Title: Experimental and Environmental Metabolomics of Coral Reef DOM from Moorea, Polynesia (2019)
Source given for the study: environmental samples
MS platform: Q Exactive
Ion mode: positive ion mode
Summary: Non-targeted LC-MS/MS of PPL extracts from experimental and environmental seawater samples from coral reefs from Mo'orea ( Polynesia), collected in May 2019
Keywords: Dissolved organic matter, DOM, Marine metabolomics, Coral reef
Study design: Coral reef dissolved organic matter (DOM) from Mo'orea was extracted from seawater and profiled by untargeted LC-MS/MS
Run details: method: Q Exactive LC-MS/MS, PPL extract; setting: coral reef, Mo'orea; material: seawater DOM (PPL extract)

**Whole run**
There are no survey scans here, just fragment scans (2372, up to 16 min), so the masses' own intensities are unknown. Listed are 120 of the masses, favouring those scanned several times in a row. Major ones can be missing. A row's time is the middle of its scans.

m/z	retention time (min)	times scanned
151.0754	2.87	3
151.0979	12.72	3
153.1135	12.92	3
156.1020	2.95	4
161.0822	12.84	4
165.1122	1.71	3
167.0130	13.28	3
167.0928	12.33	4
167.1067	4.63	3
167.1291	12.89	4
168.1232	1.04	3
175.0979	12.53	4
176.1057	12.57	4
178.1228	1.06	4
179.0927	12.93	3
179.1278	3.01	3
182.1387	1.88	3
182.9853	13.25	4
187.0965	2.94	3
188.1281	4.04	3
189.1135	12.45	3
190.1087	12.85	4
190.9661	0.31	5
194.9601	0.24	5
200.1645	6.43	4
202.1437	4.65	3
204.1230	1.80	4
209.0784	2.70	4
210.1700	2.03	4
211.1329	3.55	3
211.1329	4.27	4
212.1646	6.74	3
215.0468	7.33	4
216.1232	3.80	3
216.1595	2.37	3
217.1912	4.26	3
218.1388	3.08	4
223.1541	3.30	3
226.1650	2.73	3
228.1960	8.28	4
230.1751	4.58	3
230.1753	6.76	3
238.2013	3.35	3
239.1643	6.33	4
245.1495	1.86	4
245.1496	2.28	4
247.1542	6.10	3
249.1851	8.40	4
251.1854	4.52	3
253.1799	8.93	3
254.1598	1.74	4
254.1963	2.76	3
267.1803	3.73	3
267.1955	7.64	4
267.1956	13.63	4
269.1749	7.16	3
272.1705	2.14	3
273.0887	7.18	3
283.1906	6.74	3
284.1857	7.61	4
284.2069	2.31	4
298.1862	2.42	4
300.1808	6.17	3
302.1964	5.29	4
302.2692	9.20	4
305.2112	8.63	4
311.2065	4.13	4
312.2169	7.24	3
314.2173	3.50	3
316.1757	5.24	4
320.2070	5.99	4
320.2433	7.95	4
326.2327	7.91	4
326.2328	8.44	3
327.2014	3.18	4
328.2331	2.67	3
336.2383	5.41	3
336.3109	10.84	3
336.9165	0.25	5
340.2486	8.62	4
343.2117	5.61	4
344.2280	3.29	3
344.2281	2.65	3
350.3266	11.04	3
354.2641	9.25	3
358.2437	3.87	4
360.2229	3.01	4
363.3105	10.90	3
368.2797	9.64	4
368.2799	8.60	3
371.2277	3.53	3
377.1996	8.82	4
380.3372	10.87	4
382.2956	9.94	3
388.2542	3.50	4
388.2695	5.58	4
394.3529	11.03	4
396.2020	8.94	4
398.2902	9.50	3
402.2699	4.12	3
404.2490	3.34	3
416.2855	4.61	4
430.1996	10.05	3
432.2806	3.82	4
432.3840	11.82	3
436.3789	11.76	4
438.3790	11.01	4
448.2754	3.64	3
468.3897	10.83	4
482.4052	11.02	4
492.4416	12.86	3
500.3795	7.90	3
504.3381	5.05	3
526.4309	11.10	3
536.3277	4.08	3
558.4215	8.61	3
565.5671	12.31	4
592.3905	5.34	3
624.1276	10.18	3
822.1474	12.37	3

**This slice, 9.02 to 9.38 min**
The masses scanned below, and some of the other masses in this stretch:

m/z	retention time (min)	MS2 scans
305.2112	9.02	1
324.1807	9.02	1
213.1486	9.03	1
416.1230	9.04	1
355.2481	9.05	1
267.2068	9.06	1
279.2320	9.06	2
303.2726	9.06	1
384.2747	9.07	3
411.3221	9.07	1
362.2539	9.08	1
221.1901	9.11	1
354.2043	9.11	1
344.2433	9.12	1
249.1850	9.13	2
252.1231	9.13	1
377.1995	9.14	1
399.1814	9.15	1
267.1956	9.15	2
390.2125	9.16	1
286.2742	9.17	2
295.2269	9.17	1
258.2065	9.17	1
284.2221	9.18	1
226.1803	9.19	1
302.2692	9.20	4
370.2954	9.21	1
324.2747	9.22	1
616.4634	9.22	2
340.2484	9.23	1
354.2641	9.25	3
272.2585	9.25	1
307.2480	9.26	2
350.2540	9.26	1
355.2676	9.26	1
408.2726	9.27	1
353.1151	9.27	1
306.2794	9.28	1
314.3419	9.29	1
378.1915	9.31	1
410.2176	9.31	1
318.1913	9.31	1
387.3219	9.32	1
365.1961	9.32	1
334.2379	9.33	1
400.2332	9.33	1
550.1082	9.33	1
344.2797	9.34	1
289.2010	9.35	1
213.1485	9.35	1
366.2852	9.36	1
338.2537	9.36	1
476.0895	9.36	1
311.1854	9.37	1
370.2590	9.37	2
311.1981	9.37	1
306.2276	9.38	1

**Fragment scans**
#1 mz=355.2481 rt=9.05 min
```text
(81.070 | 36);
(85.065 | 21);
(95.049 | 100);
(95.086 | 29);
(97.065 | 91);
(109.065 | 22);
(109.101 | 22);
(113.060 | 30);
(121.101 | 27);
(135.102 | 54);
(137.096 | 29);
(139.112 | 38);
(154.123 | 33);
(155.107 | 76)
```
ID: Likely formula C20H34O5 ([M+H]+, ion C20H35O5+). (p = 0.77).
Peak formulas, by exact mass:
  81.070 C6H9+
  85.065 C5H9O+
  95.049 C6H7O+
  95.086 C7H11+
  97.065 C6H9O+
  109.065 C7H9O+
  109.101 C8H13+
  113.060 C6H9O2+
  121.101 C9H13+
  135.102 C6H15O3+
  137.096 C9H13O+
  139.112 C9H15O+
  155.107 C9H15O2+

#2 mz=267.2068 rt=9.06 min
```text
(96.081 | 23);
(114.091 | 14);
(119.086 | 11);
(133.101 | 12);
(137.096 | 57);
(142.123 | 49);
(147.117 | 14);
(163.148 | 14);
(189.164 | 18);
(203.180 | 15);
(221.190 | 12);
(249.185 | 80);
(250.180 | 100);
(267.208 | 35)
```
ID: Ion formula C15H27N2O2+; adduct and structure open. This scan alone may not settle the call. (p = 0.97).
Peak formulas, by exact mass:
  96.081 C6H10N+ (loss of C9H17NO2)
  114.091 C6H12NO+ (loss of C9H15NO)
  119.086 C9H11+ (loss of C6H16N2O2)
  133.101 C10H13+ (loss of C5H14N2O2)
  137.096 C9H13O+ (loss of C6H14N2O)
  142.123 C8H16NO+ (loss of C7H11NO)
  147.117 C11H15+ (loss of C4H12N2O2)
  163.148 C12H19+ (loss of C3H8N2O2)
  189.164 C14H21+ (loss of CH6N2O2)
  250.180 C15H24NO2+ (loss of NH3)
  267.208 C15H27N2O2+ precursor

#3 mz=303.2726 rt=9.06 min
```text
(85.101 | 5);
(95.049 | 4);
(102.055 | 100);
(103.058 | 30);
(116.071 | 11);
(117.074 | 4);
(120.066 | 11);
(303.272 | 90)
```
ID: Tentatively CCCCCCCCCCCCCNC(C(=O)O)C(C)O or a related isomer (C17H35NO3, [M+H]+). What was isolated is the M+1 isotope of that ion. (p = 0.55)

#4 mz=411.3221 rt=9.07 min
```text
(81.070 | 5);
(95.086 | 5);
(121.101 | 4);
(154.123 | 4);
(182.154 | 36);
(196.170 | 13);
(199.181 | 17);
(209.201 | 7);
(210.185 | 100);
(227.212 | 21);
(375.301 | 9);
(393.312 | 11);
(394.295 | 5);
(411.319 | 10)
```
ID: Ion formula C23H43N2O4+; adduct and structure open. (p = 0.95).
Peak formulas, by exact mass:
  81.070 C6H9+
  95.086 C7H11+
  121.101 C9H13+
  154.123 C9H16NO+
  182.154 C11H20NO+
  196.170 C12H22NO+
  199.181 C11H23N2O+
  209.201 C13H25N2+
  210.185 C13H24NO+
  227.212 C13H27N2O+ (loss of C10H16O3)
  375.301 C23H39N2O2+ (loss of 2 H2O)
  393.312 C23H41N2O3+ (loss of H2O)
  394.295 C23H40NO4+ (loss of NH3)
  411.319 C23H43N2O4+ precursor

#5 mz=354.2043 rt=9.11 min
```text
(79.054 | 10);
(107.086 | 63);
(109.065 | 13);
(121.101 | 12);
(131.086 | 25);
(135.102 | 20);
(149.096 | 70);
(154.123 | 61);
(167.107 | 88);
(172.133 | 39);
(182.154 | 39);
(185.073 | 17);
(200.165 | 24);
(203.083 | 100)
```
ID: Small ions: 172.133 C9H18NO2+, 167.107 C10H15O2+, 154.123 C9H16NO+, 149.096 C10H13O+, 135.102 C6H15O3+, 131.086 C10H11+, 121.101 C9H13+, 109.065 C7H9O+, 107.086 C8H11+, 79.054 C6H7+.

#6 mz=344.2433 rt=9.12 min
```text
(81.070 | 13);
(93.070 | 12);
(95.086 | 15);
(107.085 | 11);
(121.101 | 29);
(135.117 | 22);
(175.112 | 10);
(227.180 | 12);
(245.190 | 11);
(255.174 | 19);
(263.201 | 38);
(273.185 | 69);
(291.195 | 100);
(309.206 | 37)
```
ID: Likely formula C18H30O5 ([M+NH4]+, ion C18H34NO5+). (p = 0.98).
Peak formulas, by exact mass:
  81.070 C6H9+
  93.070 C7H9+
  95.086 C7H11+
  107.085 C8H11+
  121.101 C9H13+
  135.117 C10H15+
  175.112 C12H15O+
  227.180 C17H23+
  245.190 C17H25O+
  255.174 C18H23O+
  263.201 C17H27O2+
  273.185 C18H25O2+
  291.195 C18H27O3+ (loss of 2 H2O + NH3)
  309.206 C18H29O4+ (loss of H2O + NH3)

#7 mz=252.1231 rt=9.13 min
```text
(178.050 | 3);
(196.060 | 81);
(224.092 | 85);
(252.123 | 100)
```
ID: Ion formula C13H18NO4+; adduct and structure open. (p = 1.00).
Peak formulas, by exact mass:
  196.060 C9H10NO4+ (loss of C4H8)
  224.092 C11H14NO4+ (loss of C2H4)
  252.123 C13H18NO4+ precursor

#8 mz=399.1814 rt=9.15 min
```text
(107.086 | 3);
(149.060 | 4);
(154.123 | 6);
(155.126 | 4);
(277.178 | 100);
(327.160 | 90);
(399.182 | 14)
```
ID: Best ion formula, uncertain: C23H27O6+. Possibly formed in the source.

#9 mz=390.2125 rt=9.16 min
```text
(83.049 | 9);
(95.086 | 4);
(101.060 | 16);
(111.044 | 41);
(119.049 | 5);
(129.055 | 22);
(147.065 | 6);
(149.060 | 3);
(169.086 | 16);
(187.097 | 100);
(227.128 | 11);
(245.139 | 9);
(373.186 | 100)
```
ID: Ion formula C18H32NO8+; adduct and structure open. (p = 1.00). Class: Carboxylic acids and derivatives.
Peak formulas, by exact mass:
  83.049 C5H7O+
  95.086 C7H11+
  101.060 C5H9O2+
  111.044 C6H7O2+
  119.049 C8H7O+
  129.055 C6H9O3+
  147.065 C6H11O4+
  169.086 C9H13O3+
  187.097 C9H15O4+
  227.128 C12H19O4+ (loss of C6H13NO4)
  245.139 C12H21O5+ (loss of C6H11NO3)
  373.186 C18H29O8+ (loss of NH3)

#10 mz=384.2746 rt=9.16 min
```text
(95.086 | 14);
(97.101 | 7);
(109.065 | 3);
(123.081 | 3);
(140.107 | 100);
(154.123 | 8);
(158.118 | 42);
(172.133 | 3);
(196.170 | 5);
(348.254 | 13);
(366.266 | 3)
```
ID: Likely formula C21H37NO5 ([M+H]+, ion C21H38NO5+). (p = 0.98).
Peak formulas, by exact mass:
  95.086 C7H11+
  97.101 C7H13+
  140.107 C8H14NO+
  154.123 C9H16NO+
  158.118 C8H16NO2+
  196.170 C12H22NO+ (loss of C9H16O4)
  348.254 C21H34NO3+ (loss of 2 H2O)
Structure candidates for C21H37NO5 [M+H]+, most likely first:
  O=C(O)CCCCCCCCCCCC(=O)NCC1CCC(C(=O)O)CC1 (in silico) (0.12)
  not listed (0.88)

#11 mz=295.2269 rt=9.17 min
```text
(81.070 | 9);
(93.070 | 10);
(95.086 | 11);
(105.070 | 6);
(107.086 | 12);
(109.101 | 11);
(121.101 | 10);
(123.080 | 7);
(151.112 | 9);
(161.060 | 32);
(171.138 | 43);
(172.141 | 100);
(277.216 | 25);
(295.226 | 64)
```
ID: Ion formula C18H31O3+; adduct and structure open.

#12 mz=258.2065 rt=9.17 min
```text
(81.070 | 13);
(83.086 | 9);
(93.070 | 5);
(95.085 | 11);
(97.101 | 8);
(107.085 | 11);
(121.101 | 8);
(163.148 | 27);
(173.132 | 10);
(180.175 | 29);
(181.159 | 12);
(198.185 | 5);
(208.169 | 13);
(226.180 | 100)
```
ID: Likely formula C14H27NO3 ([M+H]+, ion C14H28NO3+). (p = 0.99). Class: Fatty Acyls.
Peak formulas, by exact mass:
  81.070 C6H9+ (loss of C8H19NO3)
  83.086 C6H11+ (loss of C8H17NO3)
  93.070 C7H9+
  95.085 C7H11+ (loss of C7H17NO3)
  97.101 C7H13+ (loss of C7H15NO3)
  107.085 C8H11+
  121.101 C9H13+
  163.148 C12H19+
  173.132 C13H17+
  180.175 C12H22N+ (loss of C2H6O3)
  181.159 C12H21O+ (loss of C2H7NO2)
  198.185 C12H24NO+ (loss of C2H4O2)
  208.169 C13H22NO+
  226.180 C13H24NO2+ (loss of CH4O)
Structure candidates for C14H27NO3 [M+H]+, most likely first:
  COC(=O)CCCCCCCCCCCC(N)=O (in silico) (0.09)
  14-amino-14-oxotetradecanoic acid, NC(=O)CCCCCCCCCCCCC(=O)O (in silico) (0.03)
  not listed (0.88)

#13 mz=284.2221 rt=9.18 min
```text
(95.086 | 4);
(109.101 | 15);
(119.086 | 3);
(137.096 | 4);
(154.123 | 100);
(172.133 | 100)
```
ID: Tentatively 2-[1-[(heptanoylamino)methyl]cyclohexyl]acetic acid, CCCCCCC(=O)NCC1(CC(=O)O)CCCCC1 (C16H29NO3, [M+H]+). (p = 0.68).
Peak formulas, by exact mass:
  109.101 C8H13+ (loss of C8H17NO3)
  137.096 C9H13O+ (loss of C7H17NO2)
  154.123 C9H16NO+ (loss of C7H14O2)
  172.133 C9H18NO2+ (loss of C7H12O)
Structure candidates for C16H29NO3 [M+H]+, most likely first:
  2-[1-[(heptanoylamino)methyl]cyclohexyl]acetic acid, CCCCCCC(=O)NCC1(CC(=O)O)CCCCC1 (0.68)
  not listed (0.32)

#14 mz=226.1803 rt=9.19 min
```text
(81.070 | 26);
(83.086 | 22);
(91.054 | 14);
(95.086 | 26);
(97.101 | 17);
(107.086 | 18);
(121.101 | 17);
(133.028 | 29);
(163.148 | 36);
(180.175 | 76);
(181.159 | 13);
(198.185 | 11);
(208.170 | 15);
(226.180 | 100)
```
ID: Ion formula C13H24NO2+; adduct and structure open. (p = 1.00).
Peak formulas, by exact mass:
  81.070 C6H9+ (loss of C7H15NO2)
  83.086 C6H11+ (loss of C7H13NO2)
  91.054 C7H7+
  95.086 C7H11+ (loss of C6H13NO2)
  97.101 C7H13+ (loss of C6H11NO2)
  107.086 C8H11+ (loss of C5H13NO2)
  121.101 C9H13+ (loss of C4H11NO2)
  163.148 C12H19+ (loss of CH5NO2)
  180.175 C12H22N+ (loss of CH2O2)
  181.159 C12H21O+ (loss of CH3NO)
  198.185 C12H24NO+ (loss of CO)
  208.170 C13H22NO+ (loss of H2O)
  226.180 C13H24NO2+ precursor
Structure candidates, most likely first:
  13-amino-13-oxotridecanoic acid, NC(=O)CCCCCCCCCCCC(=O)O as [M+H-H2O]+ (in silico) (0.09)
  azacyclotetradecane-2,14-dione, O=C1CCCCCCCCCCCC(=O)N1 as [M+H]+ (0.03)
  12-(methylamino)-12-oxododecanoic acid, CNC(=O)CCCCCCCCCCC(=O)O as [M+H-H2O]+ (0.03)
  not listed (0.85)

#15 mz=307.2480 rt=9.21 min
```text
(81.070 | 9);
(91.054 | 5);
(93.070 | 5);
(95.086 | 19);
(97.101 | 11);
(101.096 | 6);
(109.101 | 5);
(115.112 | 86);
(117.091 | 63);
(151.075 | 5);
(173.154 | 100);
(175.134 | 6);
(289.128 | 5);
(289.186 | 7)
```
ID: Likely formula C16H34O5 ([M+H]+, ion C16H35O5+). (p = 0.99).
Peak formulas, by exact mass:
  81.070 C6H9+
  91.054 C7H7+
  93.070 C7H9+
  95.086 C7H11+
  97.101 C7H13+
  101.096 C6H13O+
  109.101 C8H13+
  115.112 C7H15O+ (loss of C9H20O4)
  117.091 C6H13O2+ (loss of C10H22O3)
  173.154 C10H21O2+ (loss of C6H14O3)

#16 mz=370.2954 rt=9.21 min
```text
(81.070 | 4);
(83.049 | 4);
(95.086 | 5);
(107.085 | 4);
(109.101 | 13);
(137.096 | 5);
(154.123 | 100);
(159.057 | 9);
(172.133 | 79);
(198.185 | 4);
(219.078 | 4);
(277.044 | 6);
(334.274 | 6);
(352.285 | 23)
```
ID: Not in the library, but it fragments like 3-hydroxylauroyl GABA (CCCCCCCCCC(O)CC(=O)NCCCC(=O)O) offset by +68.0626 = +C5H8. Formula C21H39NO4, [M+H]+. Treat the relationship as a lead only.
Peak formulas, by exact mass:
  81.070 C6H9+
  95.086 C7H11+
  107.085 C8H11+
  137.096 C9H13O+
  154.123 C9H16NO+
  172.133 C9H18NO2+ (loss of C12H22O2)
  334.274 C21H36NO2+ (loss of 2 H2O)
  352.285 C21H38NO3+ (loss of H2O)

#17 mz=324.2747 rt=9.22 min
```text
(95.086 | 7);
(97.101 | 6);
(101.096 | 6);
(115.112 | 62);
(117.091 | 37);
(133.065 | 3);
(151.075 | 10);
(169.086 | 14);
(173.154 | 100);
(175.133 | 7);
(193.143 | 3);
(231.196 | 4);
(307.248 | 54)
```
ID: Comes out with scan 15, and together they fit one molecule, C16H34O5, as [M+H]+ there and [M+NH4]+ here. The ion is then C16H38NO5+.
Peak formulas, by exact mass:
  95.086 C7H11+
  97.101 C7H13+
  101.096 C6H13O+
  115.112 C7H15O+
  117.091 C6H13O2+
  173.154 C10H21O2+
  175.133 C9H19O3+
  231.196 C13H27O3+
  307.248 C16H35O5+ (loss of NH3)
Structure candidates for C16H34O5 [M+NH4]+, most likely first:
  CCCCOCC(C)OCC(C)OCC(C)OCC(C)O (0.45)
  3-[3-[3-(3-butoxypropoxy)propoxy]propoxy]propan-1-ol, CCCCOCCCOCCCOCCCOCCCO (0.16)
  2-[2-[2-(2-butoxypropoxy)propoxy]propoxy]propan-1-ol, CCCCOC(C)COC(C)COC(C)COC(C)CO (0.04)
  not listed (0.35)

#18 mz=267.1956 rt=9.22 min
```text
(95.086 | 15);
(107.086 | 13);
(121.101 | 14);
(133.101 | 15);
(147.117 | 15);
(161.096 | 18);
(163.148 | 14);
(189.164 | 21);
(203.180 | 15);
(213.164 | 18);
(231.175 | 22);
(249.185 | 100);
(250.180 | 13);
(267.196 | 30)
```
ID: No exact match. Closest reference: 12,15-dihydroxy-7-methyl-8-oxabicyclo[11.3.0]hexadeca-2,10-dien-9-one, CC1CCCC=CC2CC(O)CC2C(O)C=CC(=O)O1 ([M+H-H2O]+ 263.1642), shifted by +4.0313 (+H4). Ion formula C16H27O3+. The link is tentative.
Peak formulas, by exact mass:
  95.086 C7H11+ (loss of C9H16O3)
  107.086 C8H11+ (loss of C8H16O3)
  121.101 C9H13+ (loss of C7H14O3)
  133.101 C10H13+ (loss of C6H14O3)
  147.117 C11H15+ (loss of C5H12O3)
  163.148 C12H19+ (loss of C4H8O3)
  189.164 C14H21+ (loss of C2H6O3)
  203.180 C15H23+ (loss of CH2O2 + H2O)
  213.164 C16H21+ (loss of 3 H2O)
  231.175 C16H23O+ (loss of 2 H2O)
  249.185 C16H25O2+ (loss of H2O)
  267.196 C16H27O3+ precursor

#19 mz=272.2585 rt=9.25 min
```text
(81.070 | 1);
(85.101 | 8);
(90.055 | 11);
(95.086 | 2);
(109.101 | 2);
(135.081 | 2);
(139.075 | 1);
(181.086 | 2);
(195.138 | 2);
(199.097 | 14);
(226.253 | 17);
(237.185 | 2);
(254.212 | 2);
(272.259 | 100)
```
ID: Likely formula C16H33NO2 ([M+H]+, ion C16H34NO2+). (p = 0.92). Class: Carboxylic acids and derivatives.
Peak formulas, by exact mass:
  81.070 C6H9+
  85.101 C6H13+ (loss of C10H21NO2)
  90.055 C3H8NO2+ (loss of C13H26)
  95.086 C7H11+
  109.101 C8H13+
  226.253 C15H32N+ (loss of CH2O2)
  272.259 C16H34NO2+ precursor

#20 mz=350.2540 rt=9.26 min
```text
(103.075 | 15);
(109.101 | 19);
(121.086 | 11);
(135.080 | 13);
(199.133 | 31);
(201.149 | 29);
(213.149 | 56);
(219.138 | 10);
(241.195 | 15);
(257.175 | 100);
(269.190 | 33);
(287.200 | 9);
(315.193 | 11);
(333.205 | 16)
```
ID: Likely formula C17H32O6 ([M+NH4]+, ion C17H36NO6+). (p = 0.89).
Peak formulas, by exact mass:
  103.075 C5H11O2+
  109.101 C8H13+
  121.086 C5H13O3+
  135.080 C9H11O+
  201.149 C11H21O3+ (loss of C6H15NO3)
  219.138 C14H19O2+
  257.175 C14H25O4+

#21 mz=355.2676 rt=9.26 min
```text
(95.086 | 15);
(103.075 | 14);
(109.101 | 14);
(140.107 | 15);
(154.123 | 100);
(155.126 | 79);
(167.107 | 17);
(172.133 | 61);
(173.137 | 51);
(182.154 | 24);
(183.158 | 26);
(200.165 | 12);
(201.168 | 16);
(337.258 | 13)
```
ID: Ion formula C20H36NO4+; adduct and structure open. What was isolated is the M+1 isotope of that ion. (p = 0.97)

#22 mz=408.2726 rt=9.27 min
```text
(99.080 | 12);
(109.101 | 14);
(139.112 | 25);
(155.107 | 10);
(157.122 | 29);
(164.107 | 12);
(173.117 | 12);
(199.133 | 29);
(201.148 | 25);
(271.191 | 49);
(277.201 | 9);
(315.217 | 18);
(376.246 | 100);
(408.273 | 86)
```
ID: Best ion formula, uncertain: C21H39NNaO5+. This scan alone may not settle the call. (p = 0.69).
Peak formulas, by exact mass:
  99.080 C6H11O+
  109.101 C8H13+
  139.112 C9H15O+
  155.107 C9H15O2+
  157.122 C9H17O2+
  164.107 C10H14NO+
  173.117 C9H17O3+
  199.133 C11H19O3+
  201.148 C11H21O3+
  271.191 C15H27O4+ (loss of C6H12NNaO)
  277.201 C14H29O5+ (loss of C7H10NNa)
  315.217 C17H31O5+ (loss of C4H8NNa)
  376.246 C20H35NNaO4+ (loss of CH4O)
  408.273 C21H39NNaO5+ precursor

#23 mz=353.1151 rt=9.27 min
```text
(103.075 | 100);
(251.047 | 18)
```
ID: Likely formula C17H21O6P ([M+H]+, ion C17H22O6P+). (p = 0.74).
Peak formulas, by exact mass:
  103.075 C5H11O2+
  251.047 C12H12O4P+ (loss of C5H10O2)
Structure candidates for C17H21O6P [M+H]+, most likely first:
  COCCOCCOP(=O)(Oc1ccccc1)Oc1ccccc1 (in silico) (0.18)
  not listed (0.82)

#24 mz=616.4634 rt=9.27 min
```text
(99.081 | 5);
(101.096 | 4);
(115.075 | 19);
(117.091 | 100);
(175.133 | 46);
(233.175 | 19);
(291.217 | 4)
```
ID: [M+NH4]+ of C30H62O11: PPG (10), CC(O)COC(C)COC(C)COC(C)COC(C)COC(C)COC(C)COC(C)COC(C)COC(C)CO, or an isomer much like it. (p = 0.95). Class: Organooxygen compounds.
Peak formulas, by exact mass:
  99.081 C6H11O+
  101.096 C6H13O+
  115.075 C6H11O2+
  117.091 C6H13O2+
  175.133 C9H19O3+
  233.175 C12H25O4+
  291.217 C15H31O5+
Structure candidates for C30H62O11 [M+NH4]+, most likely first:
  PPG (10), CC(O)COC(C)COC(C)COC(C)COC(C)COC(C)COC(C)COC(C)COC(C)COC(C)CO (0.48)
  CC(O)COC(C)COC(C)COC(C)COC(C)COCC(C)OCC(C)OCC(C)OCC(C)OCC(C)O (0.10)
  not listed (0.42)

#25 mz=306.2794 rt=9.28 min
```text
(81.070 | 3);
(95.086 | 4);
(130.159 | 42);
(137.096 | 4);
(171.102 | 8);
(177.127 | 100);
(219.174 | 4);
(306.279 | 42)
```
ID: Likely formula C20H35NO ([M+H]+, ion C20H36NO+). (p = 0.77).
Peak formulas, by exact mass:
  95.086 C7H11+
  130.159 C8H20N+ (loss of C12H16O)
  137.096 C9H13O+ (loss of C11H23N)
  177.127 C12H17O+ (loss of C8H19N)
  219.174 C15H23O+ (loss of C5H13N)
  306.279 C20H36NO+ precursor
Structure candidates for C20H35NO [M+H]+, most likely first:
  2-tert-butyl-6-[(dibutylamino)methyl]-4-methylphenol, CCCCN(CCCC)Cc1cc(C)cc(C(C)(C)C)c1O (0.34)
  2-tert-butyl-4-[(dibutylamino)methyl]-6-methylphenol, CCCCN(CCCC)Cc1cc(C)c(O)c(C(C)(C)C)c1 (0.04)
  not listed (0.62)

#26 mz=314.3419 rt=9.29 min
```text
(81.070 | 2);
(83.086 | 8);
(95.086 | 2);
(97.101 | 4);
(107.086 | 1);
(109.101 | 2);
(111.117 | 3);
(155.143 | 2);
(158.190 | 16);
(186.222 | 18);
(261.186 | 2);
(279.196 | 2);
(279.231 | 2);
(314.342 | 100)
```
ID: Ion formula C20H44NO+; adduct and structure open. (p = 0.95).
Peak formulas, by exact mass:
  81.070 C6H9+
  83.086 C6H11+
  95.086 C7H11+
  97.101 C7H13+
  109.101 C8H13+
  111.117 C8H15+
  155.143 C10H19O+
  158.190 C10H24N+ (loss of C10H20O)
  186.222 C12H28N+ (loss of C8H16O)
  314.342 C20H44NO+ precursor

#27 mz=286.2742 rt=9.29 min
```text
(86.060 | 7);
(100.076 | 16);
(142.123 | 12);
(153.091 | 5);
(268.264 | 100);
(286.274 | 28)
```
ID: Likely formula C17H35NO2 ([M+H]+, ion C17H36NO2+). (p = 0.87).
Peak formulas, by exact mass:
  86.060 C4H8NO+
  100.076 C5H10NO+ (loss of C12H26O)
  142.123 C8H16NO+ (loss of C9H20O)
  268.264 C17H34NO+ (loss of H2O)
  286.274 C17H36NO2+ precursor

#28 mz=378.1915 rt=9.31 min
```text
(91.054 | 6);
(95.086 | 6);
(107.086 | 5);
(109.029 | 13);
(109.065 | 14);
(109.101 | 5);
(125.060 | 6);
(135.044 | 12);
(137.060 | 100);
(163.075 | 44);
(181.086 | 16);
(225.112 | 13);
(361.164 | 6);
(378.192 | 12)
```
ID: Tentatively Dibenzo-18-crown-6, c1ccc2c(c1)OCCOCCOc1ccccc1OCCOCCO2 (C20H24O6, [M+NH4]+). (p = 0.66). Class: Organooxygen compounds.
Peak formulas, by exact mass:
  91.054 C7H7+
  95.086 C7H11+
  107.086 C8H11+
  109.029 C6H5O2+
  109.065 C7H9O+
  109.101 C8H13+
  125.060 C7H9O2+
  135.044 C8H7O2+
  137.060 C8H9O2+
  163.075 C10H11O2+
  181.086 C10H13O3+ (loss of C10H15NO3)
  225.112 C12H17O4+ (loss of C8H11NO2)
  361.164 C20H25O6+ (loss of NH3)
  378.192 C20H28NO6+ precursor
Structure candidates for C20H24O6 [M+NH4]+, most likely first:
  Dibenzo-18-crown-6, c1ccc2c(c1)OCCOCCOc1ccccc1OCCOCCO2 (0.66)
  c1ccc2c(c1)OCCOCCOCCOc1ccccc1OCCO2 (0.07)
  not listed (0.27)

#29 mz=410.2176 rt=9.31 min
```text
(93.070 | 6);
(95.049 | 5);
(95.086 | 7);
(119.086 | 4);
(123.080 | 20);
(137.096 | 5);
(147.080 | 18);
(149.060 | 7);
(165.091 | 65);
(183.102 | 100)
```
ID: Likely formula C21H28O7 ([M+NH4]+, ion C21H32NO7+). (p = 0.98).
Peak formulas, by exact mass:
  93.070 C7H9+
  95.049 C6H7O+
  95.086 C7H11+
  123.080 C8H11O+
  137.096 C9H13O+
  147.080 C10H11O+
  149.060 C9H9O2+
  165.091 C10H13O2+
  183.102 C10H15O3+

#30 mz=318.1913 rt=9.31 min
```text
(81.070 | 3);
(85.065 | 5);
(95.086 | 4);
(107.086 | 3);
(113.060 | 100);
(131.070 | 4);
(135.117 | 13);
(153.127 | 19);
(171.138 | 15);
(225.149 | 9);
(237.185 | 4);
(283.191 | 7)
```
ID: Best ion formula, uncertain: C15H28NO6+. (p = 0.85).
Peak formulas, by exact mass:
  85.065 C5H9O+
  113.060 C6H9O2+
  135.117 C10H15+ (loss of C5H13NO6)
  153.127 C10H17O+ (loss of C5H11NO5)
  171.138 C10H19O2+ (loss of C5H9NO4)
  225.149 C13H21O3+ (loss of C2H7NO3)

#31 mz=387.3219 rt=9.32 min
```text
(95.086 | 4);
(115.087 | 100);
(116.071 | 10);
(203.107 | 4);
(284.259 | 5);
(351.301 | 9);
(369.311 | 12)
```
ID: Tentatively 3-hydroxyhexadecanoyl ornithine, CCCCCCCCCCCCCC(O)CC(=O)NC(CCCN)C(=O)O or a related isomer (C21H42N2O4, [M+H]+). (p = 0.58).
Peak formulas, by exact mass:
  115.087 C5H11N2O+
  116.071 C5H10NO2+
  284.259 C17H34NO2+ (loss of C4H9NO2)
  351.301 C21H39N2O2+ (loss of 2 H2O)
  369.311 C21H41N2O3+ (loss of H2O)

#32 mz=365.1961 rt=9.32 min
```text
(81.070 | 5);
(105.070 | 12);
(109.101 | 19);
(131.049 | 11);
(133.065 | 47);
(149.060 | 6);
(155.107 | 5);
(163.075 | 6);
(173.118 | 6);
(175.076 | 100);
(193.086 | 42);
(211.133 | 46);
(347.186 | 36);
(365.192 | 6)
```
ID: Likely formula C20H28O6 ([M+H]+, ion C20H29O6+). (p = 0.91).
Peak formulas, by exact mass:
  81.070 C6H9+
  105.070 C8H9+
  109.101 C8H13+
  131.049 C9H7O+
  133.065 C9H9O+
  149.060 C9H9O2+
  155.107 C9H15O2+
  163.075 C10H11O2+
  173.118 C9H17O3+ (loss of C11H12O3)
  175.076 C11H11O2+ (loss of C9H18O4)
  193.086 C11H13O3+ (loss of C9H16O3)
  211.133 C12H19O3+ (loss of C8H10O3)
  347.186 C20H27O5+ (loss of H2O)
  365.192 C20H29O6+ precursor
Structure candidates for C20H28O6 [M+H]+, most likely first:
  5-(4'-Hydroxyphenyl)-gamma-valerolactone-4'-O-glucuronide, CC1C(Oc2ccc(CC3CCC(=O)O3)cc2)OC(C(O)O)C(C)C1C (0.40)
  not listed (0.60)

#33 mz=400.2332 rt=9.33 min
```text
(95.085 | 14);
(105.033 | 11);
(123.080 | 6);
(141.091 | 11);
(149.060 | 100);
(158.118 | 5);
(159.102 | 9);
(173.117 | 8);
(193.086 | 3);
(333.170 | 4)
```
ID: Likely formula C20H30O7 ([M+NH4]+, ion C20H34NO7+). (p = 0.93).
Peak formulas, by exact mass:
  95.085 C7H11+
  105.033 C7H5O+
  123.080 C8H11O+
  141.091 C8H13O2+
  149.060 C9H9O2+
  158.118 C8H16NO2+
  159.102 C8H15O3+
  173.117 C9H17O3+
  333.170 C19H25O5+

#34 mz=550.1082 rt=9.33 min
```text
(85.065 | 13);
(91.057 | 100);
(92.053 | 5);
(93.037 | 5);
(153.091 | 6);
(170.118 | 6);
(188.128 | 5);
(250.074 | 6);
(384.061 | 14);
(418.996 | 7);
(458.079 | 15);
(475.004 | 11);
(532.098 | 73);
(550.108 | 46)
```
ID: Precursor loses H2O to 532.098. Formula candidates: C28H25NO7PS+ 0.61. Top candidate: [M+H]+ of C28H24NO7PS. Assuming C28H25NO7PS+: fragment formulas: 532.098 C28H23NO6PS+, 458.079 C25H17NO6P+, 153.091 C9H13O2+, 93.037 C3H9OS+, 92.053 C3H10NS+, 91.057 C4H11S+, 85.065 C5H9O+.

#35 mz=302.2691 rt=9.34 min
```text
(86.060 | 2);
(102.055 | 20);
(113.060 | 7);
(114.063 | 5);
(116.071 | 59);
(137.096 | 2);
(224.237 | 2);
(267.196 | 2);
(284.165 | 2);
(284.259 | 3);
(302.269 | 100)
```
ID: Likely CCCCCCCCCCCCCNC(C(=O)O)C(C)O or a close isomer (C17H35NO3, [M+H]+). (p = 0.77).
Peak formulas, by exact mass:
  102.055 C4H8NO2+
  113.060 C6H9O2+
  116.071 C5H10NO2+ (loss of C12H26O)
  137.096 C9H13O+
  284.259 C17H34NO2+ (loss of H2O)
  302.269 C17H36NO3+ precursor

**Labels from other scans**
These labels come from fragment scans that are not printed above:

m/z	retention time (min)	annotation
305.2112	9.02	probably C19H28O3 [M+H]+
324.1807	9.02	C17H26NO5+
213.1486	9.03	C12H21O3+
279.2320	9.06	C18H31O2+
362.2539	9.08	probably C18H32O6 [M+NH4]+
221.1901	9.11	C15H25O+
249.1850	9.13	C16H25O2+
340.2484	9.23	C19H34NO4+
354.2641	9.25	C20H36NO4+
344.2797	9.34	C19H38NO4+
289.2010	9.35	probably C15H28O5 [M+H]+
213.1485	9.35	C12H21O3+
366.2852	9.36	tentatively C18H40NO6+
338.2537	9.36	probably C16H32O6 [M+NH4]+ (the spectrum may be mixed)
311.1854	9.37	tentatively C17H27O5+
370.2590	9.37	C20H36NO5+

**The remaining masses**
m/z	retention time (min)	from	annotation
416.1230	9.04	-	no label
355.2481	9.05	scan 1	probably C20H34O5 [M+H]+
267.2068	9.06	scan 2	probably C15H27N2O2+
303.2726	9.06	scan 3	perhaps an isotope peak of C17H36NO3+
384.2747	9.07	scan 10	probably C21H37NO5 [M+H]+
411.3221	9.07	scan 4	C23H43N2O4+
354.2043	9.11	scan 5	no label
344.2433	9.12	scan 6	probably C18H30O5 [M+NH4]+
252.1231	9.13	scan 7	C13H18NO4+
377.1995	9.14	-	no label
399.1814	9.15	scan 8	tentatively C23H27O6+
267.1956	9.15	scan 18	C16H27O3+
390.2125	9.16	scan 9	C18H32NO8+
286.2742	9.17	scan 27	probably C17H35NO2 [M+H]+
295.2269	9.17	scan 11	probably C18H31O3+
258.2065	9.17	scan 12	probably C14H27NO3 [M+H]+
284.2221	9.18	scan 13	tentatively 2-[1-[(heptanoylamino)methyl]cyclohexyl]acetic acid, C16H29NO3 [M+H]+
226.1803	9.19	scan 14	C13H24NO2+
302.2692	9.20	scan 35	likely CCCCCCCCCCCCCNC(C(=O)O)C(C)O or an isomer, C17H35NO3 [M+H]+
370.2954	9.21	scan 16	probably C21H39NO4 [M+H]+
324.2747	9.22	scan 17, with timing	probably [M+NH4]+ of the molecule that gives 307.2480 (C16H34O5)
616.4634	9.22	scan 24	PPG (10) or an isomer, C30H62O11 [M+NH4]+, usually a lab contaminant
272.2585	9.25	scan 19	probably C16H33NO2 [M+H]+
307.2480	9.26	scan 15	probably C16H34O5 [M+H]+
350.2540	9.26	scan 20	probably C17H32O6 [M+NH4]+
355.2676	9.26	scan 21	perhaps an isotope peak of C20H36NO4+
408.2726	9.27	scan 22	tentatively C21H39NNaO5+
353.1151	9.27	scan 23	probably C17H21O6P [M+H]+
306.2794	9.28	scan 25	probably C20H35NO [M+H]+
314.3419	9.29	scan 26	C20H44NO+
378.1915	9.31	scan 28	tentatively Dibenzo-18-crown-6, C20H24O6 [M+NH4]+, usually a lab contaminant
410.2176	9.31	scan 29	probably C21H28O7 [M+NH4]+
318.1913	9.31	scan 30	tentatively C15H28NO6+
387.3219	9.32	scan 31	tentatively 3-hydroxyhexadecanoyl ornithine or an isomer, C21H42N2O4 [M+H]+
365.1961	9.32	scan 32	probably C20H28O6 [M+H]+
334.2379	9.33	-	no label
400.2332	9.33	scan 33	probably C20H30O7 [M+NH4]+
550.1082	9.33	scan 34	no label
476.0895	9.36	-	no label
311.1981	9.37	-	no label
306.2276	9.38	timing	probably [M+NH4]+ of the molecule that gives 289.2010 (C15H28O5)

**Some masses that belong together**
- At 9.26 min, 2 masses probably come from one molecule, C16H34O5: 307.2480 [M+H]+ and 324.2747 [M+NH4]+.
- At 9.35 min, 2 masses probably come from one molecule, C15H28O5: 289.2010 [M+H]+ and 306.2276 [M+NH4]+.